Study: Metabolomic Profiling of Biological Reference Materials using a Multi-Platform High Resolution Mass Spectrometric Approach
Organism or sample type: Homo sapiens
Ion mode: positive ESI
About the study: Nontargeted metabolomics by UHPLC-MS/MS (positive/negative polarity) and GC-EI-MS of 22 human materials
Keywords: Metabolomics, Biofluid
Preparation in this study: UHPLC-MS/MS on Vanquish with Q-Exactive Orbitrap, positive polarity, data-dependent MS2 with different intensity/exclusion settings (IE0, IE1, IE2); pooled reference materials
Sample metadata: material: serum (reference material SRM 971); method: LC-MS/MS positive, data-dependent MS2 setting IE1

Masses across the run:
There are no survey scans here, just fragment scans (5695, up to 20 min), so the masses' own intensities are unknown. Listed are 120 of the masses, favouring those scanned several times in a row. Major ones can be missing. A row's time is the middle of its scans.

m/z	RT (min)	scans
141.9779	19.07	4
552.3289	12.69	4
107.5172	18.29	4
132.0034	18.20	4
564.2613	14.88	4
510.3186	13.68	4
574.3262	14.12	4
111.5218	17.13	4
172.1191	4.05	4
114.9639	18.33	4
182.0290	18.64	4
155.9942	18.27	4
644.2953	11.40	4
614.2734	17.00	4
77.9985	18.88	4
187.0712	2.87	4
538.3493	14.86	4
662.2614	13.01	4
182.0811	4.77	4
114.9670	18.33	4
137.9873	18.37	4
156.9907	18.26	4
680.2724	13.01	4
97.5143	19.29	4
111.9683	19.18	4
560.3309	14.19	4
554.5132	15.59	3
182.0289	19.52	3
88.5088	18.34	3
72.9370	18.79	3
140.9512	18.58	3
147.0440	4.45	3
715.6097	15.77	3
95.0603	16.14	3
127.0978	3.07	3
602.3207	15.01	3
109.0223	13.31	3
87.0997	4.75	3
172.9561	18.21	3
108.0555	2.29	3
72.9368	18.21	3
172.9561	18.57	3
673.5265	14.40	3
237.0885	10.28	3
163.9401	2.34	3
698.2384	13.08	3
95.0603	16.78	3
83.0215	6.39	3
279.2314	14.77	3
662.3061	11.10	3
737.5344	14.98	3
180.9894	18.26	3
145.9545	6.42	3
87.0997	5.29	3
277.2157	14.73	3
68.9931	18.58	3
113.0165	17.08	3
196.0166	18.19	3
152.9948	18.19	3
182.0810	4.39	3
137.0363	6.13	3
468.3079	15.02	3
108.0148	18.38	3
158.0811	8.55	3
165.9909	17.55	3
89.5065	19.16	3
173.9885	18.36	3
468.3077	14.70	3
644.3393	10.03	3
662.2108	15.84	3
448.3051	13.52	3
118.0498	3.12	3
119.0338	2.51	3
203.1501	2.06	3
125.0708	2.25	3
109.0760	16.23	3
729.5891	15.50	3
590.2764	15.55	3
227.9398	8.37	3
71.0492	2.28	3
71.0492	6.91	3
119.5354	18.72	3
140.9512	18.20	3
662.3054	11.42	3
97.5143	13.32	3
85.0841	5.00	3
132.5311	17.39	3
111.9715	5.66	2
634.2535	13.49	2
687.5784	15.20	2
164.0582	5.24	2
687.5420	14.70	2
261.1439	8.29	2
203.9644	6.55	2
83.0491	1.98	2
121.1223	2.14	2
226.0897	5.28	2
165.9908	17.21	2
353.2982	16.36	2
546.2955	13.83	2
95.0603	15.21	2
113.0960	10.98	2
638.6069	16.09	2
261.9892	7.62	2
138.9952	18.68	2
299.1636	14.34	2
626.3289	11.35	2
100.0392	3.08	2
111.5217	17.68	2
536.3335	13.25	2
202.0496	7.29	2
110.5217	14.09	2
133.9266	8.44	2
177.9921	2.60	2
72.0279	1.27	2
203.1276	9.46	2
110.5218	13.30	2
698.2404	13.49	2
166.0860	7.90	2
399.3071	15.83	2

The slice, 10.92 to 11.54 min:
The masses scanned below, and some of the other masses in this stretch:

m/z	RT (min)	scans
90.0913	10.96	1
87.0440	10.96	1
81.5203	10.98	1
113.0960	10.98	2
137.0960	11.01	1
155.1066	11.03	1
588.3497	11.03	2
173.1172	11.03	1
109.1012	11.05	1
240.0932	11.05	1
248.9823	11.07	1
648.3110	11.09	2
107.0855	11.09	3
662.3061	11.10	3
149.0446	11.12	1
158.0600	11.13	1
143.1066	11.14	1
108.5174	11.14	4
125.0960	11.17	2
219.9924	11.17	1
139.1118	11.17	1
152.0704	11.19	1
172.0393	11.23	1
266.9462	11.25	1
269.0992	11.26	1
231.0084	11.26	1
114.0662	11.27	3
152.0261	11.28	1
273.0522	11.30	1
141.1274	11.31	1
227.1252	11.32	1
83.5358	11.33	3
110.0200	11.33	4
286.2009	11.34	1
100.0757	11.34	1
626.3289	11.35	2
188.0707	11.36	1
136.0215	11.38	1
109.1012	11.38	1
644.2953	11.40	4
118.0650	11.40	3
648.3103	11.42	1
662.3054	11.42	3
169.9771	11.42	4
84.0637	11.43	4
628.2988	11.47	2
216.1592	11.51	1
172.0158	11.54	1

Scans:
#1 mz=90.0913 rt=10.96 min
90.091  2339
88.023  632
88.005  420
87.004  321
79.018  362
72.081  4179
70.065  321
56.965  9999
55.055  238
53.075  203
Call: Composition C4H12NO+; not identified further. Some main peaks are unassigned, so the spectrum may be mixed.

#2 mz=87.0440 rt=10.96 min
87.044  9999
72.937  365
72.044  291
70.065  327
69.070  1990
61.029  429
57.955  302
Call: By mass alone: 61.029 C2H5O2+.

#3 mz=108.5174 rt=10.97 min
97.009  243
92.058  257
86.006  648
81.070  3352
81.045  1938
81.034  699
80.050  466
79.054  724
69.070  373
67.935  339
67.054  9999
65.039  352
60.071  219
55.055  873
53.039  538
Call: Not annotated.

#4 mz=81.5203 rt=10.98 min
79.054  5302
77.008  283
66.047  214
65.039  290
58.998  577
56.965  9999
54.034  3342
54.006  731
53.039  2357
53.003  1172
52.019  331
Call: Not annotated.

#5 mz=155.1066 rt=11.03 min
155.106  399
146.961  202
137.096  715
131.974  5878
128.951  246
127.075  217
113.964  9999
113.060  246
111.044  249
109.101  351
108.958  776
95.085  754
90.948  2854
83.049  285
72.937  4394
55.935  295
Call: Likely formula C9H14O2 ([M+H]+, ion C9H15O2+). Some main peaks are unassigned, so the spectrum may be mixed.

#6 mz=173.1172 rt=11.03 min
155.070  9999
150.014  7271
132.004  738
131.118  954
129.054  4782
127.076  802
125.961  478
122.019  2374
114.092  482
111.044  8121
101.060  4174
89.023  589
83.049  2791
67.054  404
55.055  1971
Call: Composition C9H17O3+; not identified further.
Peak formulas, by exact mass: m/z 55.055 C4H7+ (loss of C5H10O3); m/z 67.054 C5H7+ (loss of C4H10O3); m/z 83.049 C5H7O+ (loss of C4H10O2); m/z 89.023 C3H5O3+ (loss of C6H12); m/z 101.060 C5H9O2+ (loss of C4H8O); m/z 111.044 C6H7O2+; m/z 127.076 C7H11O2+ (loss of C2H6O); m/z 129.054 C6H9O3+ (loss of C3H8)

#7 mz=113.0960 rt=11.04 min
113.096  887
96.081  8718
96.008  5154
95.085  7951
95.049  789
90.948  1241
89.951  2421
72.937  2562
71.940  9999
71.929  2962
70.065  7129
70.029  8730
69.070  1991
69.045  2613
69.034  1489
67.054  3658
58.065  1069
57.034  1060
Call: Neutral losses: H2O to 95.085, C2H6O to 67.054, C4H8 to 57.034. By mass alone: 95.085 C7H11+, 70.065 C4H8N+, 69.070 C5H9+, 69.045 C3H5N2+, 69.034 C4H5O+, 67.054 C5H7+, 58.065 C3H8N+, 57.034 C3H5O+. Commonly read as 70.065 (proline immonium), though other structures fit.

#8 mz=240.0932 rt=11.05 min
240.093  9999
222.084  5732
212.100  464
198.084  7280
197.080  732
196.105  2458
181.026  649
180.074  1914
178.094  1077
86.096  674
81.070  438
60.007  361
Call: Unknown.

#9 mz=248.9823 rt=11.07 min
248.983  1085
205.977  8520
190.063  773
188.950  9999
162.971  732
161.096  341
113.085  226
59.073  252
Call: Candidate ion formulas, none certain: C8H7Cl2N2O3+, score 0.32; C6H7N2O5P2+, score 0.25. Neutral losses: HNCO to 205.977.

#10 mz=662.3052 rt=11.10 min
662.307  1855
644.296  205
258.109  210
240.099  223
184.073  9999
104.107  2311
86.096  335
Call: Candidate ion formulas, none certain: C36H44N3O9+, score 0.09. By mass alone: 104.107 C5H14NO+. Commonly read as 104.107 (choline), though other structures fit.

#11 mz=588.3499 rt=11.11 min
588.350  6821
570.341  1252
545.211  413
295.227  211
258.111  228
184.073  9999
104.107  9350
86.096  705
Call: Best ion formula, uncertain: C26H55NO11P+. Another ion of the same compound would help confirm this.
Peak formulas, by exact mass: m/z 86.096 C5H12N+; m/z 104.107 C5H14NO+; m/z 184.073 C5H15NO4P+; m/z 570.341 C26H53NO10P+ (loss of H2O); m/z 588.350 C26H55NO11P+ (precursor)

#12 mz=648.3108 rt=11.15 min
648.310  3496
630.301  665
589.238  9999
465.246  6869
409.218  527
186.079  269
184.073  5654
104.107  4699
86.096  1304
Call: Likely formula C28H52NO12P ([M+Na]+, ion C28H52NNaO12P+).
Peak formulas, by exact mass: m/z 86.096 C5H12N+; m/z 104.107 C5H14NO+; m/z 409.218 C20H34NaO7+; m/z 589.238 C25H43NaO12P+ (loss of C3H9N); m/z 630.301 C28H50NNaO11P+ (loss of H2O); m/z 648.310 C28H52NNaO12P+ (precursor)

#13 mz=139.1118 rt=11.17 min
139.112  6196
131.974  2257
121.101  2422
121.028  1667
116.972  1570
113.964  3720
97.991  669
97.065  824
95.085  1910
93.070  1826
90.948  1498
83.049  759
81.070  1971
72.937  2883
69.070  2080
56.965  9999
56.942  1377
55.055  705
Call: Composition C9H15O+; not identified further. Some main peaks are unassigned, so the spectrum may be mixed.

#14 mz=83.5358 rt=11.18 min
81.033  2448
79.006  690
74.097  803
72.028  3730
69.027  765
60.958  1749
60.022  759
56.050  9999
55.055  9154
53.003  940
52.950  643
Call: Not annotated.

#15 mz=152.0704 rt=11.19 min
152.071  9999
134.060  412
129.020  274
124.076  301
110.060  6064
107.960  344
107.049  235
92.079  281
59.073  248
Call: Composition C8H10NO2+; not identified further.
Peak formulas, by exact mass: m/z 110.060 C6H8NO+ (loss of C2H2O); m/z 124.076 C7H10NO+ (loss of CO); m/z 134.060 C8H8NO+ (loss of H2O); m/z 152.071 C8H10NO2+ (precursor)

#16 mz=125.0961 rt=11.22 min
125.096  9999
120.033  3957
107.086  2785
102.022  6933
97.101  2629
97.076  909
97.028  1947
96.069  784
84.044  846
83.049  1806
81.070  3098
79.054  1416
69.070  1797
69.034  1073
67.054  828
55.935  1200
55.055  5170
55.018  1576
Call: Composition C8H13O+; not identified further.
Peak formulas, by exact mass: m/z 55.018 C3H3O+ (loss of C5H10); m/z 55.055 C4H7+ (loss of C4H6O); m/z 67.054 C5H7+ (loss of C3H6O); m/z 69.034 C4H5O+ (loss of C4H8); m/z 69.070 C5H9+ (loss of C3H4O); m/z 79.054 C6H7+ (loss of C2H6O); m/z 81.070 C6H9+ (loss of C2H4O); m/z 83.049 C5H7O+ (loss of C3H6); m/z 97.101 C7H13+ (loss of CO); m/z 107.086 C8H11+ (loss of H2O); m/z 125.096 C8H13O+ (precursor)

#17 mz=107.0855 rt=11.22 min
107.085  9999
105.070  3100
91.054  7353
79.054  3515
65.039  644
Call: Composition C8H11+; not identified further.
Peak formulas, by exact mass: m/z 65.039 C5H5+ (loss of C3H6); m/z 79.054 C6H7+ (loss of C2H4); m/z 91.054 C7H7+ (loss of CH4); m/z 107.085 C8H11+ (precursor)
Structure candidates for C8H12O [M+H-H2O]+, most likely first: 2,5-dimethylcyclohexa-2,4-dien-1-ol, CC1=CC=C(C)C(O)C1 7%; 1,5-dimethylcyclohexa-2,4-dien-1-ol, CC1=CC=CC(C)(O)C1 6%; 1,4-dimethylcyclohexa-2,4-dien-1-ol, CC1=CCC(C)(O)C=C1 5%; something else 82%

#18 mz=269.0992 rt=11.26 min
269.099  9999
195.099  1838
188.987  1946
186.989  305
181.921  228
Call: Best ion formula, uncertain: C11H18NaO6+. A better scan would help confirm this.

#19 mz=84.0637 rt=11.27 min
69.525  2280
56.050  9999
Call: Likely formula C4H6N2 ([M+H]+, ion C4H7N2+). What was isolated is the M+1 isotope of that ion.

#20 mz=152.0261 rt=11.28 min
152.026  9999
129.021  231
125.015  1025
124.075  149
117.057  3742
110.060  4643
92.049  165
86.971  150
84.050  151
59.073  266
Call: Composition C8H7ClN+; not identified further.
Peak formulas, by exact mass: m/z 117.057 C8H7N+•; m/z 125.015 C7H6Cl+ (loss of HCN); m/z 152.026 C8H7ClN+ (precursor)
Structure candidates for C8H6ClN [M+H]+, most likely first: 6-chloro-1H-indole, Clc1ccc2cc[nH]c2c1 6%; 5-chloro-1H-indole, Clc1ccc2[nH]ccc2c1 5%; something else 89%

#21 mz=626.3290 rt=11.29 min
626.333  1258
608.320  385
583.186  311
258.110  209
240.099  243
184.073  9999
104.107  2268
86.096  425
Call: Likely formula C28H52NO12P ([M+H]+, ion C28H53NO12P+).
Peak formulas, by exact mass: m/z 86.096 C5H12N+; m/z 104.107 C5H14NO+; m/z 184.073 C5H15NO4P+; m/z 626.333 C28H53NO12P+ (precursor)

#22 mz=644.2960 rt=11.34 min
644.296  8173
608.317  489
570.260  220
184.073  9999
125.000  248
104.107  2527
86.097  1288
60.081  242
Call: By mass alone: 104.107 C5H14NO+, 86.097 C5H12N+. Commonly read as 104.107 (choline), though other structures fit.

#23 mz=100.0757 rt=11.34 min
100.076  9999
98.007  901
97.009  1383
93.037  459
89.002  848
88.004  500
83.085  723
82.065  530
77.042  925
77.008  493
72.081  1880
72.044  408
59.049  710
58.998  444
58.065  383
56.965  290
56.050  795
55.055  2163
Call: Composition C5H10NO+; not identified further.

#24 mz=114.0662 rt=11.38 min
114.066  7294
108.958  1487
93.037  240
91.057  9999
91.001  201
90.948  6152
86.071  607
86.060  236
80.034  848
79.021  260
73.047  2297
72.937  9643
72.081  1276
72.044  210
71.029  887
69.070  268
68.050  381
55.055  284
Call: Best ion formula, uncertain: C4H8N3O+. The call may need more than this one scan. Some main peaks are unassigned, so the spectrum may be mixed.

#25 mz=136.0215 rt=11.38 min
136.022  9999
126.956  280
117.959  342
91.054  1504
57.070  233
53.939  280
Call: Best ion formula, uncertain: C7H6NS+.

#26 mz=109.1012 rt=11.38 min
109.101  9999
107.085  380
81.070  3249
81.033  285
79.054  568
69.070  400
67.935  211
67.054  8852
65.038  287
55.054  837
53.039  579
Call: Composition C8H13+; not identified further.
Peak formulas, by exact mass: m/z 53.039 C4H5+ (loss of C4H8); m/z 55.054 C4H7+ (loss of C4H6); m/z 67.054 C5H7+ (loss of C3H6); m/z 69.070 C5H9+ (loss of C3H4); m/z 79.054 C6H7+ (loss of C2H6); m/z 81.070 C6H9+ (loss of C2H4); m/z 109.101 C8H13+ (precursor)

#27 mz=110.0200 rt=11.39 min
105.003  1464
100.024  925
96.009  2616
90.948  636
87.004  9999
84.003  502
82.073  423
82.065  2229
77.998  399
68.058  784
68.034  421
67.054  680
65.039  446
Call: Reads as inorganic or metal-containing ion. A better scan would help confirm this.

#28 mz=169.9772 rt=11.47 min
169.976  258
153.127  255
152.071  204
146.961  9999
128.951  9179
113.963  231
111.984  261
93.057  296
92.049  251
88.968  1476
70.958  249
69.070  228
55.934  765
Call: Reads as inorganic or metal-containing ion.

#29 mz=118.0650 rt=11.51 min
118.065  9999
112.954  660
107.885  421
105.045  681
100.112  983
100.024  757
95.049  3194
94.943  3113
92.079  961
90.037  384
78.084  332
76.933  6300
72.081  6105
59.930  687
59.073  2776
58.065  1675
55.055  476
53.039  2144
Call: Composition C8H8N+; not identified further.

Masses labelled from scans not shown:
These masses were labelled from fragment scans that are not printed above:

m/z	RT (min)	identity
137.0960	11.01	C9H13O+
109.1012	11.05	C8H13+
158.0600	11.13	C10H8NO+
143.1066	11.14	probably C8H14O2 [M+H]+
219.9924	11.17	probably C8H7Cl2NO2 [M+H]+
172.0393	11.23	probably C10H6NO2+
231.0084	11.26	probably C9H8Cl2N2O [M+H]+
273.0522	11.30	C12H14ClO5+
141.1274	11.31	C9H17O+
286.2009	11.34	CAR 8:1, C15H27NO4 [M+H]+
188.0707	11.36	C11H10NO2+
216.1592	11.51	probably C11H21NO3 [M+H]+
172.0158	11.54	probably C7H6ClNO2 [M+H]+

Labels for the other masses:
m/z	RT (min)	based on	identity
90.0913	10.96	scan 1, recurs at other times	probably C4H12NO+ (the spectrum may be mixed) (perhaps background, or a peak's tail)
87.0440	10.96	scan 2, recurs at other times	no label (perhaps background, or a peak's tail)
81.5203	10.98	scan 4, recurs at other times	no label (perhaps background, or a peak's tail)
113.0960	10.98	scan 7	no label
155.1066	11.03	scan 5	probably C9H14O2 [M+H]+ (the spectrum may be mixed)
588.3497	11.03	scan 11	tentatively C26H55NO11P+
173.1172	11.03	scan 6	C9H17O3+
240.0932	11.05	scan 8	no label
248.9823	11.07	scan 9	no label
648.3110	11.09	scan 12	probably C28H52NO12P [M+Na]+
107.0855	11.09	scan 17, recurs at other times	C8H11+ (perhaps background, or a peak's tail)
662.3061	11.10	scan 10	no label
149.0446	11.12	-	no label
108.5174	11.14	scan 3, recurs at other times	no label (perhaps background, or a peak's tail)
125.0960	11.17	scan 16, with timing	probably [M+H-H2O]+ of the molecule that gives 143.1066 (C8H14O2)
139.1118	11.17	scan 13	probably C9H15O+ (the spectrum may be mixed)
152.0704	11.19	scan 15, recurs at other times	C8H10NO2+ (perhaps background, or a peak's tail)
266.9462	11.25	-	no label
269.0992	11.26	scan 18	tentatively C11H18NaO6+
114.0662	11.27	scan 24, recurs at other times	tentatively C4H8N3O+ (the spectrum may be mixed) (perhaps background, or a peak's tail)
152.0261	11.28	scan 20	C8H7ClN+
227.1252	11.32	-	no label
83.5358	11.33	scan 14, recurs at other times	no label (perhaps background, or a peak's tail)
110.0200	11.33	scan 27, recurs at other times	probably an inorganic or metal-containing ion (perhaps background, or a peak's tail)
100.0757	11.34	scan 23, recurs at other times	probably C5H10NO+ (perhaps background, or a peak's tail)
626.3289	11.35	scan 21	probably C28H52NO12P [M+H]+
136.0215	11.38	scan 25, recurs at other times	tentatively C7H6NS+ (perhaps background, or a peak's tail)
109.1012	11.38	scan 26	C8H13+
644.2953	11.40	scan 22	no label
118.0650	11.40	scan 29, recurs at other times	probably C8H8N+ (perhaps background, or a peak's tail)
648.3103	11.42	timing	probably [M+Na]+ of the molecule that gives 626.3289 (C28H52NO12P)
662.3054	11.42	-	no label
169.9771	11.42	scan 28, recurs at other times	probably an inorganic or metal-containing ion (perhaps background, or a peak's tail)
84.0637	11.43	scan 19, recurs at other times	perhaps an isotope peak of C4H7N2+ (perhaps background, or a peak's tail)
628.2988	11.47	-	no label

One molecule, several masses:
- At 11.14 min, 2 masses probably come from one molecule, C8H14O2: 143.1066 [M+H]+ and 125.0960 [M+H-H2O]+.
- At 11.35 min, 2 masses probably come from one molecule, C28H52NO12P: 626.3289 [M+H]+ and 648.3103 [M+Na]+.